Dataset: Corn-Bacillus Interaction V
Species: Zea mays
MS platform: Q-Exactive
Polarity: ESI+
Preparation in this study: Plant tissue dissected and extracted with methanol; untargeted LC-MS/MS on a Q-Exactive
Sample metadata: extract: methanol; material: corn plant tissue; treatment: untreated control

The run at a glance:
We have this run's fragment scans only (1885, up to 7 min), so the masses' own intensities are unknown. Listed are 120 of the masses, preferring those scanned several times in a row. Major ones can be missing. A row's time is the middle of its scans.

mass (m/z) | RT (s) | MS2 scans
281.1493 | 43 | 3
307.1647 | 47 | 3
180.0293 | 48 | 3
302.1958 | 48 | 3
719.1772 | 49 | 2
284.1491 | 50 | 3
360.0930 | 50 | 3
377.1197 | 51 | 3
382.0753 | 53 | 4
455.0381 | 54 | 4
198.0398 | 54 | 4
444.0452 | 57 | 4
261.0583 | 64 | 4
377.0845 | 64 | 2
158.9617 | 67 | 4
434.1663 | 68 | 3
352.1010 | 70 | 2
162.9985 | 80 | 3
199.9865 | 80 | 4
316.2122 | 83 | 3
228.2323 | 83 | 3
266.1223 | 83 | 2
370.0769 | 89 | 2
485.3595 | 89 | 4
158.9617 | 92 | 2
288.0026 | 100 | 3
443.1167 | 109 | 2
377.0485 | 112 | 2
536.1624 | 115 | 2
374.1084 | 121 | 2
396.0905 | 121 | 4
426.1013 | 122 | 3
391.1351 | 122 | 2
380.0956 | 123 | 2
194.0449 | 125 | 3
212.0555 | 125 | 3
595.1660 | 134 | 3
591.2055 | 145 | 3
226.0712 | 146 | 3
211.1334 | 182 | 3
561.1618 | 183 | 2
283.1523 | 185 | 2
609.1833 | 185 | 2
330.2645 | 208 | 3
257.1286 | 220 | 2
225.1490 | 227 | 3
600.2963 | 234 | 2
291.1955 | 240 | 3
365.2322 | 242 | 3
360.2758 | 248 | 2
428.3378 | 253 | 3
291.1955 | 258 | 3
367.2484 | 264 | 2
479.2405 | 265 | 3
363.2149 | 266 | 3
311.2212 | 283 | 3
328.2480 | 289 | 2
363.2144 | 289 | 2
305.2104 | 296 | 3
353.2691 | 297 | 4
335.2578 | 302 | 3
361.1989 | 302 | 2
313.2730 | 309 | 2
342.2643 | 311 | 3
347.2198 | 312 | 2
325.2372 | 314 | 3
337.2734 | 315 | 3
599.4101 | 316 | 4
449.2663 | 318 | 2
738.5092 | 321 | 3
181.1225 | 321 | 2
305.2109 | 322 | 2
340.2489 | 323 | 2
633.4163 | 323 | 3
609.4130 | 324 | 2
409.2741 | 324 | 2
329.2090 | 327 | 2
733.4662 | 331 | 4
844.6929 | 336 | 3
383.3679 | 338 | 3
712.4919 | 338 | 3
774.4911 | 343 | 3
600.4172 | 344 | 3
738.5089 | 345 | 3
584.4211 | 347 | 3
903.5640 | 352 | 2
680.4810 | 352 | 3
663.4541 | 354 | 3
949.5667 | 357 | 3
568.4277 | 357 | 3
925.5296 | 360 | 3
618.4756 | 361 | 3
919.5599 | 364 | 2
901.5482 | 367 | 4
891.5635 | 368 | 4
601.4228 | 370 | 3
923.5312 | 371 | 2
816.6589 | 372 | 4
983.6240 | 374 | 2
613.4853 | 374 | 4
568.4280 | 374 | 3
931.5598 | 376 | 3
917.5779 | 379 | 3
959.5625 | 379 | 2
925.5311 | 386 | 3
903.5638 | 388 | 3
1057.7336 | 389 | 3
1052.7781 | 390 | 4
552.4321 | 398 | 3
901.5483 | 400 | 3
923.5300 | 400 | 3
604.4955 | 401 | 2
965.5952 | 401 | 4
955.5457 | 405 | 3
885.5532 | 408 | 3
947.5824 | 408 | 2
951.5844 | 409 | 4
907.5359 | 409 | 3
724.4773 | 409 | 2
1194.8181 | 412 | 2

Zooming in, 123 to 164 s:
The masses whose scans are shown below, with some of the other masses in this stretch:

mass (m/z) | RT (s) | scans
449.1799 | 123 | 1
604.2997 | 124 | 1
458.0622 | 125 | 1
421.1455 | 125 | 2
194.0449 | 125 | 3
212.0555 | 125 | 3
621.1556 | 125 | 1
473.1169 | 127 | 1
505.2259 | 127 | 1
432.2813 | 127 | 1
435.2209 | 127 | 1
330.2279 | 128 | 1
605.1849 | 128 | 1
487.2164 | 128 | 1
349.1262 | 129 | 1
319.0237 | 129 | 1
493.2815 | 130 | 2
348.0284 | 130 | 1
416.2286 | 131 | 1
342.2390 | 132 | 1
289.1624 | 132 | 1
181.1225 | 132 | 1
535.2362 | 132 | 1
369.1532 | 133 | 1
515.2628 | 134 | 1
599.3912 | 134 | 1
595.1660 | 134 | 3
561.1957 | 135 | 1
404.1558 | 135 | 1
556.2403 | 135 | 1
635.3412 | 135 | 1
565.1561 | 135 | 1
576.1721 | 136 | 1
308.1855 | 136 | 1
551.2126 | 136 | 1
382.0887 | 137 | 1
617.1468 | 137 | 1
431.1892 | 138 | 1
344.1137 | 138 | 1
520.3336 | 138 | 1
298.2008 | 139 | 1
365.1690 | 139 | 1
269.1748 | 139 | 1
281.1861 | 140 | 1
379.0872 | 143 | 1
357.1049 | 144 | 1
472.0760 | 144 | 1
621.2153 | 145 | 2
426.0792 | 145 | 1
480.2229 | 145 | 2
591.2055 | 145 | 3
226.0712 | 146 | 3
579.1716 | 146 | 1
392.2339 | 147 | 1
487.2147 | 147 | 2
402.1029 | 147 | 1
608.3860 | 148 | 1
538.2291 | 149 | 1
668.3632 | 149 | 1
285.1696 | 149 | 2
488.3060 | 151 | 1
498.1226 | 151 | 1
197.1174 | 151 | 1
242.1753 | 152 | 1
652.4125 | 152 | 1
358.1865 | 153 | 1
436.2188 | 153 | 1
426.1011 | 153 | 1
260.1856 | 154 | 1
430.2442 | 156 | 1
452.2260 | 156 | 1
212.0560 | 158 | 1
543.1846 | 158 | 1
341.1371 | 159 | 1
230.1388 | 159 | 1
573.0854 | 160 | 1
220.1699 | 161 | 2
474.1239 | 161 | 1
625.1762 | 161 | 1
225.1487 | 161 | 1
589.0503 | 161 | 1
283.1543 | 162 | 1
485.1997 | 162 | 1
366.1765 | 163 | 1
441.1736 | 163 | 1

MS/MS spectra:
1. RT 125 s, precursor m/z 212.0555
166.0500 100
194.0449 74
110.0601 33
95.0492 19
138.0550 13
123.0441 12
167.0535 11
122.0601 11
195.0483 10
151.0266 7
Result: Composition C9H10NO5+; not identified further. Likely class: Benzoxazines.
Fragment ions:
- 95.0492 C6H7O+
- 110.0601 C6H8NO+
- 122.0601 C7H8NO+
- 123.0441 C7H7O2+
- 138.0550 C7H8NO2+
- 166.0500 C8H8NO3+
- 194.0449 C9H8NO4+

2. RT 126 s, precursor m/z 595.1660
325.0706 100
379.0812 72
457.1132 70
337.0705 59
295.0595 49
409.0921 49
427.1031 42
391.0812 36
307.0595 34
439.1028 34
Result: Putatively Vicenin 2 (C27H30O15, [M+H]+): C(O)C1OC(c2c(O)c(C3OC(CO)C(O)C(O)C3O)c3oc(-c4ccc(O)cc4)cc(=O)c3c2O)C(O)C(O)C1O Ambiguous: 5,7-dihydroxy-3-(4-hydroxyphenyl)-6,8-bis[3,4,5-trihydroxy-6-(hydroxymethyl)oxan-2-yl]chromen-4-one (O=c1c(-c2ccc(O)cc2)coc2c(C3OC(CO)C(O)C(O)C3O)c(O)c(C3OC(CO)C(O)C(O)C3O)c(O)c12) fits too. Belongs to Phenylpropanoids and polyketides > Flavonoids.
Fragment ions:
- 295.0595 C17H11O5+
- 307.0595 C18H11O5+
- 325.0706 C18H13O6+
- 337.0705 C19H13O6+
- 427.1031 C22H19O9+
- 457.1132 C23H21O10+

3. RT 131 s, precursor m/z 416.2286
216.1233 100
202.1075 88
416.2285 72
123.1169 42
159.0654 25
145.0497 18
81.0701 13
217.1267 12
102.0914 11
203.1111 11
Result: Likely formula C20H33NO8 ([M+H]+, ion C20H34NO8+).
Fragment ions:
- 81.0701 C6H9+
- 102.0914 C5H12NO+
- 123.1169 C9H15+
- 145.0497 C6H9O4+
- 159.0654 C7H11O4+
- 202.1075 C9H16NO4+
- 216.1233 C10H18NO4+
- 416.2285 C20H34NO8+ precursor

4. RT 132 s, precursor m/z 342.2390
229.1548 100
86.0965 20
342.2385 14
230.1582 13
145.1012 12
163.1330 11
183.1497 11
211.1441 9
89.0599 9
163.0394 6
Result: Likely diprotin A, CCC(C)C(N)C(=O)N1CCCC1C(=O)NC(C(=O)O)C(C)CC or a close isomer (C17H31N3O4, [M+H]+).
Structure candidates for C17H31N3O4 [M+H]+, most likely first:
- diprotin A, CCC(C)C(N)C(=O)N1CCCC1C(=O)NC(C(=O)O)C(C)CC (38%)
- Ile-Pro-Leu, CCC(C)C(N)C(=O)N1CCCC1C(=O)NC(CC(C)C)C(=O)O (6%)
- Leu-Pro-Ile, CCC(C)C(NC(=O)C1CCCN1C(=O)C(N)CC(C)C)C(=O)O (5%)
- not listed (51%)
Fragment ions:
- 86.0965 C5H12N+
- 145.1012 C11H13+
- 163.0394 C9H7O3+
- 163.1330 C8H19O3+
- 183.1497 C10H19N2O+
- 211.1441 C11H19N2O2+
- 229.1548 C11H21N2O3+
- 342.2385 C17H32N3O4+ precursor

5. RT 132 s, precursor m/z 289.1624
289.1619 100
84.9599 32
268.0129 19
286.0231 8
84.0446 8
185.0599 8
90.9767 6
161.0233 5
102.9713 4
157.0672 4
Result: Best ion formula, uncertain: C12H26NaO6+. Another ion of the same compound would help confirm this.

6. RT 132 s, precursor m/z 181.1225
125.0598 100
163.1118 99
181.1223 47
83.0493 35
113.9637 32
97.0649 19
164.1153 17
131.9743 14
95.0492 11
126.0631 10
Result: Composition C11H17O2+; not identified further.
Fragment ions:
- 83.0493 C5H7O+
- 95.0492 C6H7O+
- 97.0649 C6H9O+
- 125.0598 C7H9O2+
- 163.1118 C11H15O+
- 181.1223 C11H17O2+ precursor

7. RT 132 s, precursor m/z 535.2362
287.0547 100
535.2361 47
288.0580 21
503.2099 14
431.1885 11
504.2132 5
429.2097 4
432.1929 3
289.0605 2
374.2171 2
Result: Likely formula C22H40O13 ([M+Na]+, ion C22H40NaO13+). Another ion of the same compound would help confirm this.
Fragment ions:
- 287.0547 C15H11O6+
- 429.2097 C19H34NaO9+
- 431.1885 C18H32NaO10+
- 503.2099 C21H36NaO12+
- 535.2361 C22H40NaO13+ precursor

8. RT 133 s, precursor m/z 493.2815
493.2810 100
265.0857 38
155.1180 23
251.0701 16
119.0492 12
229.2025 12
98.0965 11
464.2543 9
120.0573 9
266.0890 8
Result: [M+H]+ of C28H36N4O4; a weak lead is O=C1C2c3cc(ccc3OC2c2ccc(O)cc2)C2CC(O)=NCCCN1CCCCNCCCN2 or something close to it. Likely class: 2-arylbenzofuran flavonoids.
Structure candidates for C28H36N4O4 [M+H]+, most likely first:
- O=C1C2c3cc(ccc3OC2c2ccc(O)cc2)C2CC(O)=NCCCN1CCCCNCCCN2 (35%)
- O=C1CC2NCCCNCCCCN(CCCN1)C(=O)C=Cc1ccc(O)c(c1)Oc1ccc2cc1 (12%)
- O=C1CC2NCCCNCCCCN(CCCN1)C(=O)C1c3c(cccc32)OC1c1ccc(O)cc1 (11%)
- O=C1CC2NCCCCNCCCN(CCCN1)C(=O)C1c3cc2ccc3OC1c1ccc(O)cc1 (6%)
- not listed (36%)
Fragment ions:
- 98.0965 C6H12N+
- 119.0492 C8H7O+
- 120.0573 C8H8O+•
- 155.1180 C8H15N2O+
- 229.2025 C11H25N4O+
- 251.0701 C16H11O3+
- 265.0857 C17H13O3+
- 464.2543 C27H34N3O4+
- 493.2810 C28H37N4O4+ precursor

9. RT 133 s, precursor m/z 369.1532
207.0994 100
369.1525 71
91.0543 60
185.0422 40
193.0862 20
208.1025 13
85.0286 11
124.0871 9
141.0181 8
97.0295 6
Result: Likely formula C16H26O8 ([M+Na]+, ion C16H26NaO8+).
Fragment ions:
- 85.0286 C4H5O2+
- 91.0543 C7H7+
- 141.0181 C6H5O4+
- 185.0422 C6H10NaO5+
- 193.0862 C11H13O3+
- 207.0994 C10H16NaO3+
- 369.1525 C16H26NaO8+ precursor

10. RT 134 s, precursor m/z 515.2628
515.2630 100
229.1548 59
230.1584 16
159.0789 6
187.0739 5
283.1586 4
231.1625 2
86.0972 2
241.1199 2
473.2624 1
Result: Comes out with scan 8, and together they fit one molecule, C28H36N4O4, as [M+H]+ there and [M+Na]+ here. That would make the ion C28H36N4NaO4+.
Fragment ions:
- 159.0789 C9H12NaO+
- 229.1548 C11H21N2O3+
- 515.2630 C28H36N4NaO4+ precursor

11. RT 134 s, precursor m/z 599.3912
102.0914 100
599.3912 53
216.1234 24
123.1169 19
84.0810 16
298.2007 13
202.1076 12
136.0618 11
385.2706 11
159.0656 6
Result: By mass alone: 136.0618 C5H6N5+, 123.1169 C9H15+, 102.0914 C5H12NO+, 84.0810 C5H10N+. Possible markers: 84.0810 (lysine or pipecolate immonium).

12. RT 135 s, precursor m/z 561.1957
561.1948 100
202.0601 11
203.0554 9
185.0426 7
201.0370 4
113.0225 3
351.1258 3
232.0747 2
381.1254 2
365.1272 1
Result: [M+Na]+ of C26H34O12; a weak lead is COc1cc(C(OC2OC(CO)C(O)C(O)C2O)C(CO)Oc2ccc(C=CCO)cc2OC)ccc1O or something close to it. Likely class: Organooxygen compounds.
Structure candidates for C26H34O12 [M+Na]+, most likely first:
- COc1cc(C(OC2OC(CO)C(O)C(O)C2O)C(CO)Oc2ccc(C=CCO)cc2OC)ccc1O (23%)
- COc1ccc(C(OC2OC(CO)C(O)C(O)C2O)C(CO)Oc2ccc(C=CCO)cc2OC)cc1O (10%)
- Citrusin A, COc1cc(C=CCO)ccc1OC(CO)C(O)c1ccc(OC2OC(CO)C(O)C(O)C2O)c(OC)c1 (6%)
- COc1cc(C(O)C(COC2OC(CO)C(O)C(O)C2O)Oc2ccc(C=CCO)cc2OC)ccc1O (5%)
- not listed (56%)
Fragment ions:
- 113.0225 C5H5O3+
- 185.0426 C6H10NaO5+
- 201.0370 C6H10NaO6+
- 202.0601 C10H11NaO3+•
- 203.0554 C8H11O6+
- 351.1258 C12H24NaO10+
- 561.1948 C26H34NaO12+ precursor

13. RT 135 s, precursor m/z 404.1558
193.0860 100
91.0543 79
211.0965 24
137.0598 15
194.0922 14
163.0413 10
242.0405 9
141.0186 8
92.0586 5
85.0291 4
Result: Likely formula C17H22O10 ([M+NH4]+, ion C17H26NO10+). Likely class: Organooxygen compounds.
Structure candidates for C17H22O10 [M+NH4]+, most likely first:
- O=C(Cc1ccccc1)OCC(CO)OC1OC(C(=O)O)C(O)C(O)C1O (in silico) (7%)
- O=C(Cc1ccccc1)OCC(O)COC1OC(C(=O)O)C(O)C(O)C1O (in silico) (4%)
- not listed (89%)
Fragment ions:
- 91.0543 C7H7+
- 137.0598 C8H9O2+
- 141.0186 C6H5O4+
- 193.0860 C11H13O3+
- 211.0965 C11H15O4+

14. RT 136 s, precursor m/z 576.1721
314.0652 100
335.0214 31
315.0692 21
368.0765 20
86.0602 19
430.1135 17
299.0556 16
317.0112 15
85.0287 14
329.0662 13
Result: Best ion formula, uncertain: C27H30NO13+. A better scan would help confirm this.
Fragment ions:
- 85.0287 C4H5O2+
- 86.0602 C4H8NO+
- 299.0556 C16H11O6+
- 314.0652 C16H12NO6+
- 329.0662 C17H13O7+
- 368.0765 C19H14NO7+
- 430.1135 C21H20NO9+

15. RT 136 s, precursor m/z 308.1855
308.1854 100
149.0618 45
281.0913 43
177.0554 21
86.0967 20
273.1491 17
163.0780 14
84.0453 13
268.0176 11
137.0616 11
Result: Composition C17H26NO4+; not identified further. A better scan would help confirm this.

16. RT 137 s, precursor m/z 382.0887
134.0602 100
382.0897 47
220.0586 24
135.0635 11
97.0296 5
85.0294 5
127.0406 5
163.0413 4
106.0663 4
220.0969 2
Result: Best ion formula, uncertain: C18H17NNaO7+. Another ion of the same compound would help confirm this.
Fragment ions:
- 85.0294 C4H5O2+
- 134.0602 C8H8NO+
- 220.0586 C9H11NNaO4+
- 382.0897 C18H17NNaO7+ precursor

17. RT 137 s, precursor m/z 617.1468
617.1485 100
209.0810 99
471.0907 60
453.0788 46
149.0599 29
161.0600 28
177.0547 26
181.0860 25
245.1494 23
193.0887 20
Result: Elutes with scan 2, and the two masses fit one molecule, C27H30O15, as [M+H]+ there and [M+Na]+ here. Going by this scan only: Likely 2''-O-rhamnosylisoorietin, CC1OC(OC2C(c3c(O)cc4oc(-c5ccc(O)c(O)c5)cc(=O)c4c3O)OC(CO)C(O)C2O)C(O)C(O)C1O or a close isomer (C27H30O15, [M+Na]+). A better scan would help confirm this.
Fragment ions:
- 149.0599 C9H9O2+
- 161.0600 C10H9O2+
- 177.0547 C10H9O3+
- 181.0860 C10H13O3+
- 209.0810 C11H13O4+
- 453.0788 C21H18NaO10+
- 471.0907 C21H20NaO11+
- 617.1485 C27H30NaO15+ precursor

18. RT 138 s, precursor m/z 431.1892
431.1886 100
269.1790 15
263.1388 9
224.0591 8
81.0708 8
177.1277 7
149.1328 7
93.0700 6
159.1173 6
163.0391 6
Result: By mass alone: 159.1173 C12H15+, 149.1328 C11H17+, 93.0700 C7H9+.

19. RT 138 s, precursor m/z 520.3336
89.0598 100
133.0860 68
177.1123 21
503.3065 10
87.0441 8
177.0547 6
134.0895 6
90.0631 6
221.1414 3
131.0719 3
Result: Level 2: undecaethylene glycol | C22H46O12 | [M+NH4]+ | C(COCCOCCOCCOCCOCCO)OCCOCCOCCOCCOCCO. Belongs to Organooxygen compounds.
Fragment ions:
- 87.0441 C4H7O2+
- 89.0598 C4H9O2+ (*CCOCCO)
- 133.0860 C6H13O3+ (*CCOCCOCCO)
- 177.1123 C8H17O4+ (*CCOCCOCCOCCO)
- 503.3065 C22H47O12+

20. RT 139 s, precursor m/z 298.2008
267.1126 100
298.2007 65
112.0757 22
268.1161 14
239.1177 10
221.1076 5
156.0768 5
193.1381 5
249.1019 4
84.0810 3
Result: Best ion formula, uncertain: C16H28NO4+. A better scan would help confirm this. Much of the strong signal is not assigned to this ion.

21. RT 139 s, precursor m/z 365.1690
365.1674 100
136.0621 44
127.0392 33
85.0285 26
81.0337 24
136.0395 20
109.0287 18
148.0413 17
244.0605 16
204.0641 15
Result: By mass alone: 136.0621 C5H6N5+, 127.0392 C6H7O3+, 109.0287 C6H5O2+, 85.0285 C4H5O2+, 81.0337 C5H5O+. Possible markers: 136.0621 (protonated adenine).

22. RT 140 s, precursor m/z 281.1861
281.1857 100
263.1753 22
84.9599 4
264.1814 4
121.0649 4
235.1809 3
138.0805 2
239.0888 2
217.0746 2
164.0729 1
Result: Best ion formula, uncertain: C15H25N2O3+.
Fragment ions:
- 121.0649 C8H9O+
- 235.1809 C14H23N2O+
- 263.1753 C15H23N2O2+
- 281.1857 C15H25N2O3+ precursor

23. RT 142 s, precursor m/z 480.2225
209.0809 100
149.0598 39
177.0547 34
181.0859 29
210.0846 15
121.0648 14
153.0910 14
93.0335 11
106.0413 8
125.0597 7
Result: Likely formula C24H30O9 ([M+NH4]+, ion C24H34NO9+).
Fragment ions:
- 93.0335 C6H5O+
- 121.0648 C8H9O+
- 125.0597 C7H9O2+
- 149.0598 C9H9O2+
- 153.0910 C9H13O2+
- 177.0547 C10H9O3+
- 181.0859 C10H13O3+
- 209.0809 C11H13O4+

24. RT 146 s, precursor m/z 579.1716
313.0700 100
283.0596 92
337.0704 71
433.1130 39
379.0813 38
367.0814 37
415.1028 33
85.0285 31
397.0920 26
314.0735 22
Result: Likely formula C27H30O14 ([M+H]+, ion C27H31O14+).
Fragment ions:
- 85.0285 C4H5O2+
- 283.0596 C16H11O5+
- 313.0700 C17H13O6+
- 337.0704 C19H13O6+
- 367.0814 C20H15O7+
- 397.0920 C21H17O8+
- 415.1028 C21H19O9+
- 433.1130 C21H21O10+

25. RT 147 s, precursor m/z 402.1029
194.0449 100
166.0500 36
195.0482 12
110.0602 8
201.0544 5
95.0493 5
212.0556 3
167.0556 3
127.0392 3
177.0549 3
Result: Likely formula C16H19NO11 ([M+H]+, ion C16H20NO11+).
Fragment ions:
- 95.0493 C6H7O+
- 110.0602 C6H8NO+
- 166.0500 C8H8NO3+
- 194.0449 C9H8NO4+
- 201.0544 C12H9O3+

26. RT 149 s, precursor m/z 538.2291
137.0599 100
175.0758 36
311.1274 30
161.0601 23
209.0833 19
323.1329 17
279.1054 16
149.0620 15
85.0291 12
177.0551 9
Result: [M+NH4]+ of C26H32O11. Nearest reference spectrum Dehydrodiconiferyl alcohol 4-O-beta-D-glucopyranoside, COc1cc(C2Oc3c(OC)cc(C=CCO)cc3C2CO)ccc1OC1OC(CO)C(O)C(O)C1O; the fit is partial, so an isomer is as likely. (2-arylbenzofuran flavonoids).
Fragment ions:
- 85.0291 C4H5O2+
- 137.0599 C8H9O2+
- 161.0601 C10H9O2+
- 175.0758 C11H11O2+
- 279.1054 C21H13N+•
- 311.1274 C19H19O4+
- 323.1329 C13H23O9+

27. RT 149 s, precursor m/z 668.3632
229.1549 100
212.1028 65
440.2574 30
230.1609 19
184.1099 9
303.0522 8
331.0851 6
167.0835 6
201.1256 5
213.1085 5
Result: Likely formula C30H49N7O10 ([M+H]+, ion C30H50N7O10+). Likely class: Peptidomimetics.
Fragment ions:
- 212.1028 C9H14N3O3+
- 229.1549 C11H21N2O3+
- 331.0851 C6H15N6O10+

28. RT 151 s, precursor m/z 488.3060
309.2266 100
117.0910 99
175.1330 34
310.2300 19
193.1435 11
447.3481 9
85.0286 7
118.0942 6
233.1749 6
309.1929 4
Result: Likely formula C21H42O11 ([M+NH4]+, ion C21H46NO11+).
Structure candidates for C21H42O11 [M+NH4]+, most likely first:
- CC(O)COC(C)COC(C)COC(C)COC(C)COC1OC(CO)C(O)C(O)C1O (in silico) (7%)
- CC(CO)OCC(C)OCC(C)OCC(C)OCC(C)OC1OC(CO)C(O)C(O)C1O (in silico) (6%)
- not listed (87%)
Fragment ions:
- 85.0286 C4H5O2+
- 117.0910 C6H13O2+
- 175.1330 C9H19O3+
- 193.1435 C9H21O4+
- 233.1749 C12H25O4+
- 309.2266 C15H33O6+

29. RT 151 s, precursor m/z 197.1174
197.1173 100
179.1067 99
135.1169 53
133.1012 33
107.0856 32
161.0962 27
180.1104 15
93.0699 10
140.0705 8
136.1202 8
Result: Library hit: Loliolide; C11H16O3; [M+H]+; CC1(C)CC(O)CC2(C)OC(=O)C=C12. (Organoheterocyclic compounds / Benzofurans).
Fragment ions:
- 93.0699 C7H9+
- 107.0856 C8H11+
- 133.1012 C10H13+
- 135.1169 C10H15+
- 161.0962 C11H13O+
- 179.1067 C11H15O2+
- 197.1173 C11H17O3+ precursor

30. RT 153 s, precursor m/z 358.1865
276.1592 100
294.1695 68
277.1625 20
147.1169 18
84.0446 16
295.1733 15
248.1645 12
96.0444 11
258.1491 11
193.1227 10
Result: Composition C17H28NO7+; not identified further. Likely class: Carboxylic acids and derivatives.
Fragment ions:
- 84.0446 C4H6NO+
- 96.0444 C5H6NO+
- 147.1169 C11H15+
- 193.1227 C12H17O2+
- 248.1645 C15H22NO2+
- 258.1491 C16H20NO2+
- 276.1592 C16H22NO3+
- 294.1695 C16H24NO4+

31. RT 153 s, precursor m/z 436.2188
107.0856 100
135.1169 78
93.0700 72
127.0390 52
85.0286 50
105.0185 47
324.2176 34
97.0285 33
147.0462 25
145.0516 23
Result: Composition C19H34NO10+; not identified further.
Fragment ions:
- 85.0286 C4H5O2+
- 93.0700 C7H9+
- 97.0285 C5H5O2+
- 105.0185 C3H5O4+
- 107.0856 C8H11+
- 127.0390 C6H7O3+
- 135.1169 C10H15+
- 324.2176 C18H30NO4+

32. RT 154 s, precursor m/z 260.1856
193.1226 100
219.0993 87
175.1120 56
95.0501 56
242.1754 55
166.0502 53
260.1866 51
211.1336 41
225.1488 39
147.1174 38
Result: Composition C13H26NO4+; not identified further.
Fragment ions:
- 95.0501 C6H7O+
- 147.1174 C11H15+
- 175.1120 C12H15O+
- 193.1226 C12H17O2+
- 211.1336 C12H19O3+
- 225.1488 C13H21O3+
- 242.1754 C13H24NO3+
- 260.1866 C13H26NO4+ precursor

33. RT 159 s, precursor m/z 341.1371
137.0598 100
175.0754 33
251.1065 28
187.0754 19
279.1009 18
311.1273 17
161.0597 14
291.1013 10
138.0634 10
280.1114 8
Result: Composition C20H21O5+; not identified further.
Structure candidates for C20H22O6 [M+H-H2O]+, most likely first:
- Dehydrodiconiferyl alcohol, COc1cc(C2Oc3c(OC)cc(C=CCO)cc3C2CO)ccc1O (9%)
- COc1cc(C2Oc3cc(C=CCO)cc(OC)c3C2CO)ccc1O (3%)
- not listed (88%)
Fragment ions:
- 137.0598 C8H9O2+
- 161.0597 C10H9O2+
- 175.0754 C11H11O2+
- 187.0754 C12H11O2+
- 251.1065 C17H15O2+
- 279.1009 C18H15O3+
- 291.1013 C19H15O3+
- 311.1273 C19H19O4+

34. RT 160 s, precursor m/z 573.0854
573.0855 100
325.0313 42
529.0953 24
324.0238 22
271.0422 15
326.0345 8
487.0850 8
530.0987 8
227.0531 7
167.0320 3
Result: [M+Na]+ of C24H22O15. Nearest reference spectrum Quercetin 3-O-malonylglucoside, c1cc(-c2oc3cc(O)cc(O)c3c(=O)c2OC2OC(COC(=O)CC(=O)O)C(O)C(O)C2O)cc(O)c1O; the fit is partial, so an isomer is as likely. Belongs to Phenylpropanoids and polyketides > Flavonoids.
Fragment ions:
- 167.0320 C6H8NaO4+
- 227.0531 C8H12NaO6+
- 271.0422 C9H12NaO8+
- 324.0238 C15H9NaO7+•
- 325.0313 C15H10NaO7+
- 487.0850 C21H20NaO12+
- 529.0953 C23H22NaO13+
- 573.0855 C24H22NaO15+ precursor

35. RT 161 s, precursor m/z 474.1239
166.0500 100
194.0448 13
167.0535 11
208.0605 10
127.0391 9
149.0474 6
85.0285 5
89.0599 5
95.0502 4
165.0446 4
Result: Likely formula C19H23NO13 ([M+H]+, ion C19H24NO13+). Likely class: Organooxygen compounds.
Structure candidates for C19H23NO13 [M+H]+, most likely first:
- COc1ccc2c(c1)OC(OC1OC(COC(=O)CC(=O)O)C(O)C(O)C1O)C(=O)N2OC (in silico) (15%)
- not listed (85%)
Fragment ions:
- 85.0285 C4H5O2+
- 89.0599 C4H9O2+
- 127.0391 C6H7O3+
- 166.0500 C8H8NO3+
- 194.0448 C9H8NO4+
- 208.0605 C10H10NO4+

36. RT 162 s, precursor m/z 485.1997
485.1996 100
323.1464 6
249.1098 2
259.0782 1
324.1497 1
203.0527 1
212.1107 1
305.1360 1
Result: Likely formula C21H34O11 ([M+Na]+, ion C21H34NaO11+).
Fragment ions:
- 203.0527 C6H12NaO6+
- 249.1098 C12H18NaO4+
- 259.0782 C9H16NaO7+
- 305.1360 C15H22NaO5+
- 323.1464 C15H24NaO6+
- 485.1996 C21H34NaO11+ precursor

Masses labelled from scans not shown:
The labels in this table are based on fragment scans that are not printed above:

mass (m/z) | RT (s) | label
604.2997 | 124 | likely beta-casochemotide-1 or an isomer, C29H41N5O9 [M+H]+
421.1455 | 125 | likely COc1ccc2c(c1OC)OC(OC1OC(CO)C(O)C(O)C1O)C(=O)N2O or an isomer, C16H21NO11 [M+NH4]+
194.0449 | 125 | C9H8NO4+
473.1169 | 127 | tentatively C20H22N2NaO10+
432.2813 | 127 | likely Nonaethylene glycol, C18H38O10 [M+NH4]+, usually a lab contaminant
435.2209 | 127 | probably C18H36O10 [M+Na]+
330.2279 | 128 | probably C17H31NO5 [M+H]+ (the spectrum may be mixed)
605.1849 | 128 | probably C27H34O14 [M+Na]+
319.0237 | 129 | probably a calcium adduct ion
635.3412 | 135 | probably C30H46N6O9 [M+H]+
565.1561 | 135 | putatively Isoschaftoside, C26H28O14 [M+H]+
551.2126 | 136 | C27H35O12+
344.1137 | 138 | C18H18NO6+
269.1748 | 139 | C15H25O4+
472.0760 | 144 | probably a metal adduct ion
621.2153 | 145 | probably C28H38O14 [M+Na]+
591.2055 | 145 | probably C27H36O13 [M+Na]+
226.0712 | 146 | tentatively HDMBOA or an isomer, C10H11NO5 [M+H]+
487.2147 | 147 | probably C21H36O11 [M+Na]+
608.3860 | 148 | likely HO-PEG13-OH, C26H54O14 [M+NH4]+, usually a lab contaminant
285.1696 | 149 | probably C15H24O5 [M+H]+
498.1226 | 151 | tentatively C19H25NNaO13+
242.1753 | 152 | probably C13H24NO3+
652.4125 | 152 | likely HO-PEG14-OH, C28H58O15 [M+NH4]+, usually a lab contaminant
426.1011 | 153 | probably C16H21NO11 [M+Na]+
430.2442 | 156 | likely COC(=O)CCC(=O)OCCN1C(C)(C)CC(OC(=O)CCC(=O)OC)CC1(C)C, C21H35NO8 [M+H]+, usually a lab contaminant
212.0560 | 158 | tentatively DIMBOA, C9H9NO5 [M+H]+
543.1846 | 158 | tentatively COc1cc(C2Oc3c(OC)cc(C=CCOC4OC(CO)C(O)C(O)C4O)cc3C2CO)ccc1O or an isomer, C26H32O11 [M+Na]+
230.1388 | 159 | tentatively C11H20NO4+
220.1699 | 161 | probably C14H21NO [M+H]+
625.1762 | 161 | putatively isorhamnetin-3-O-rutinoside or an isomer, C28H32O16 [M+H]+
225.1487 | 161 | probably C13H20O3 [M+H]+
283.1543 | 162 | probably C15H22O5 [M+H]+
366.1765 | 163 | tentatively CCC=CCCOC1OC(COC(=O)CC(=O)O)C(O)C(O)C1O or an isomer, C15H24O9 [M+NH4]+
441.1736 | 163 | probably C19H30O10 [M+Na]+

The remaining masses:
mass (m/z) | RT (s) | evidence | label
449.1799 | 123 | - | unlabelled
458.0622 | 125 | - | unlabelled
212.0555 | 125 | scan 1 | C9H10NO5+
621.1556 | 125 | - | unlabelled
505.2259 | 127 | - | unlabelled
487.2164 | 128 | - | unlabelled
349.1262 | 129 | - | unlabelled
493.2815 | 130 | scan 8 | tentatively O=C1C2c3cc(ccc3OC2c2ccc(O)cc2)C2CC(O)=NCCCN1CCCCNCCCN2 or an isomer, C28H36N4O4 [M+H]+
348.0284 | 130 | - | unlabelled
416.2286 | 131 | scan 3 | probably C20H33NO8 [M+H]+
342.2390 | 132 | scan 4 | likely diprotin A or an isomer, C17H31N3O4 [M+H]+
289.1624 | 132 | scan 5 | tentatively C12H26NaO6+
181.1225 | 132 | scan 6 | C11H17O2+
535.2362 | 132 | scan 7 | probably C22H40O13 [M+Na]+
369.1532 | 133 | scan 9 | probably C16H26O8 [M+Na]+
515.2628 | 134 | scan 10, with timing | probably [M+Na]+ of the molecule that gives 493.2815 (C28H36N4O4)
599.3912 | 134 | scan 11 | unlabelled
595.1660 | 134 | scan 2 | putatively Vicenin 2 or an isomer, C27H30O15 [M+H]+
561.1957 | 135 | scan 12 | tentatively COc1cc(C(OC2OC(CO)C(O)C(O)C2O)C(CO)Oc2ccc(C=CCO)cc2OC)ccc1O or an isomer, C26H34O12 [M+Na]+
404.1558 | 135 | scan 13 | probably C17H22O10 [M+NH4]+
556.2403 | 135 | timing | probably [M+NH4]+ of the molecule that gives 561.1957 (C26H34O12)
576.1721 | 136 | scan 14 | tentatively C27H30NO13+
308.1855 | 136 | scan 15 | probably C17H26NO4+
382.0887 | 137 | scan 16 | tentatively C18H17NNaO7+
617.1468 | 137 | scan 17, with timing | likely 2''-O-rhamnosylisoorietin or an isomer, C27H30O15 [M+Na]+, though it may just be [M+Na]+ of the molecule that gives 595.1660 (putatively Vicenin 2 or an isomer)
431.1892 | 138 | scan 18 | unlabelled
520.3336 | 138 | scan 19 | putatively undecaethylene glycol, C22H46O12 [M+NH4]+, usually a lab contaminant
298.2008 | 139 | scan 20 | tentatively C16H28NO4+ (the spectrum may be mixed)
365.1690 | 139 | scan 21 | unlabelled
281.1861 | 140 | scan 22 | tentatively C15H25N2O3+
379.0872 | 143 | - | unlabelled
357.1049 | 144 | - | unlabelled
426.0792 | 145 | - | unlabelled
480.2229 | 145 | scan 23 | probably C24H30O9 [M+NH4]+
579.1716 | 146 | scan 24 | probably C27H30O14 [M+H]+
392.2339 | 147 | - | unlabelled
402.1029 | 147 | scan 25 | probably C16H19NO11 [M+H]+
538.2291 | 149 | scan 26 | tentatively Dehydrodiconiferyl alcohol 4-O-beta-D-glucopyranoside or an isomer, C26H32O11 [M+NH4]+
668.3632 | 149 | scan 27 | probably C30H49N7O10 [M+H]+
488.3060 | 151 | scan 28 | probably C21H42O11 [M+NH4]+
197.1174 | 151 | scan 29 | putatively Loliolide, C11H16O3 [M+H]+
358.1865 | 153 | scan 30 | C17H28NO7+
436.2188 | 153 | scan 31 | C19H34NO10+
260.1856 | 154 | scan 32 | C13H26NO4+
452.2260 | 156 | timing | probably [M+Na]+ of the molecule that gives 430.2442 (C21H35NO8), usually a lab contaminant
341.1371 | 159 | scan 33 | C20H21O5+
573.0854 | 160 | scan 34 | tentatively Quercetin 3-O-malonylglucoside or an isomer, C24H22O15 [M+Na]+
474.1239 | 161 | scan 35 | probably C19H23NO13 [M+H]+
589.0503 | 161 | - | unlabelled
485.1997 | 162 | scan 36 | probably C21H34O11 [M+Na]+

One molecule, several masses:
- At 130 s, 2 masses probably come from one molecule, tentatively O=C1C2c3cc(ccc3OC2c2ccc(O)cc2)C2CC(O)=NCCCN1CCCCNCCCN2 or an isomer (C28H36N4O4): 493.2815 [M+H]+ and 515.2628 [M+Na]+.
- At 135 s, 2 masses probably come from one molecule, tentatively COc1cc(C(OC2OC(CO)C(O)C(O)C2O)C(CO)Oc2ccc(C=CCO)cc2OC)ccc1O or an isomer (C26H34O12): 561.1957 [M+Na]+ and 556.2403 [M+NH4]+.
- At 156 s, 2 masses probably come from one molecule, likely COC(=O)CCC(=O)OCCN1C(C)(C)CC(OC(=O)CCC(=O)OC)CC1(C)C (C21H35NO8), usually a lab contaminant: 430.2442 [M+H]+ and 452.2260 [M+Na]+.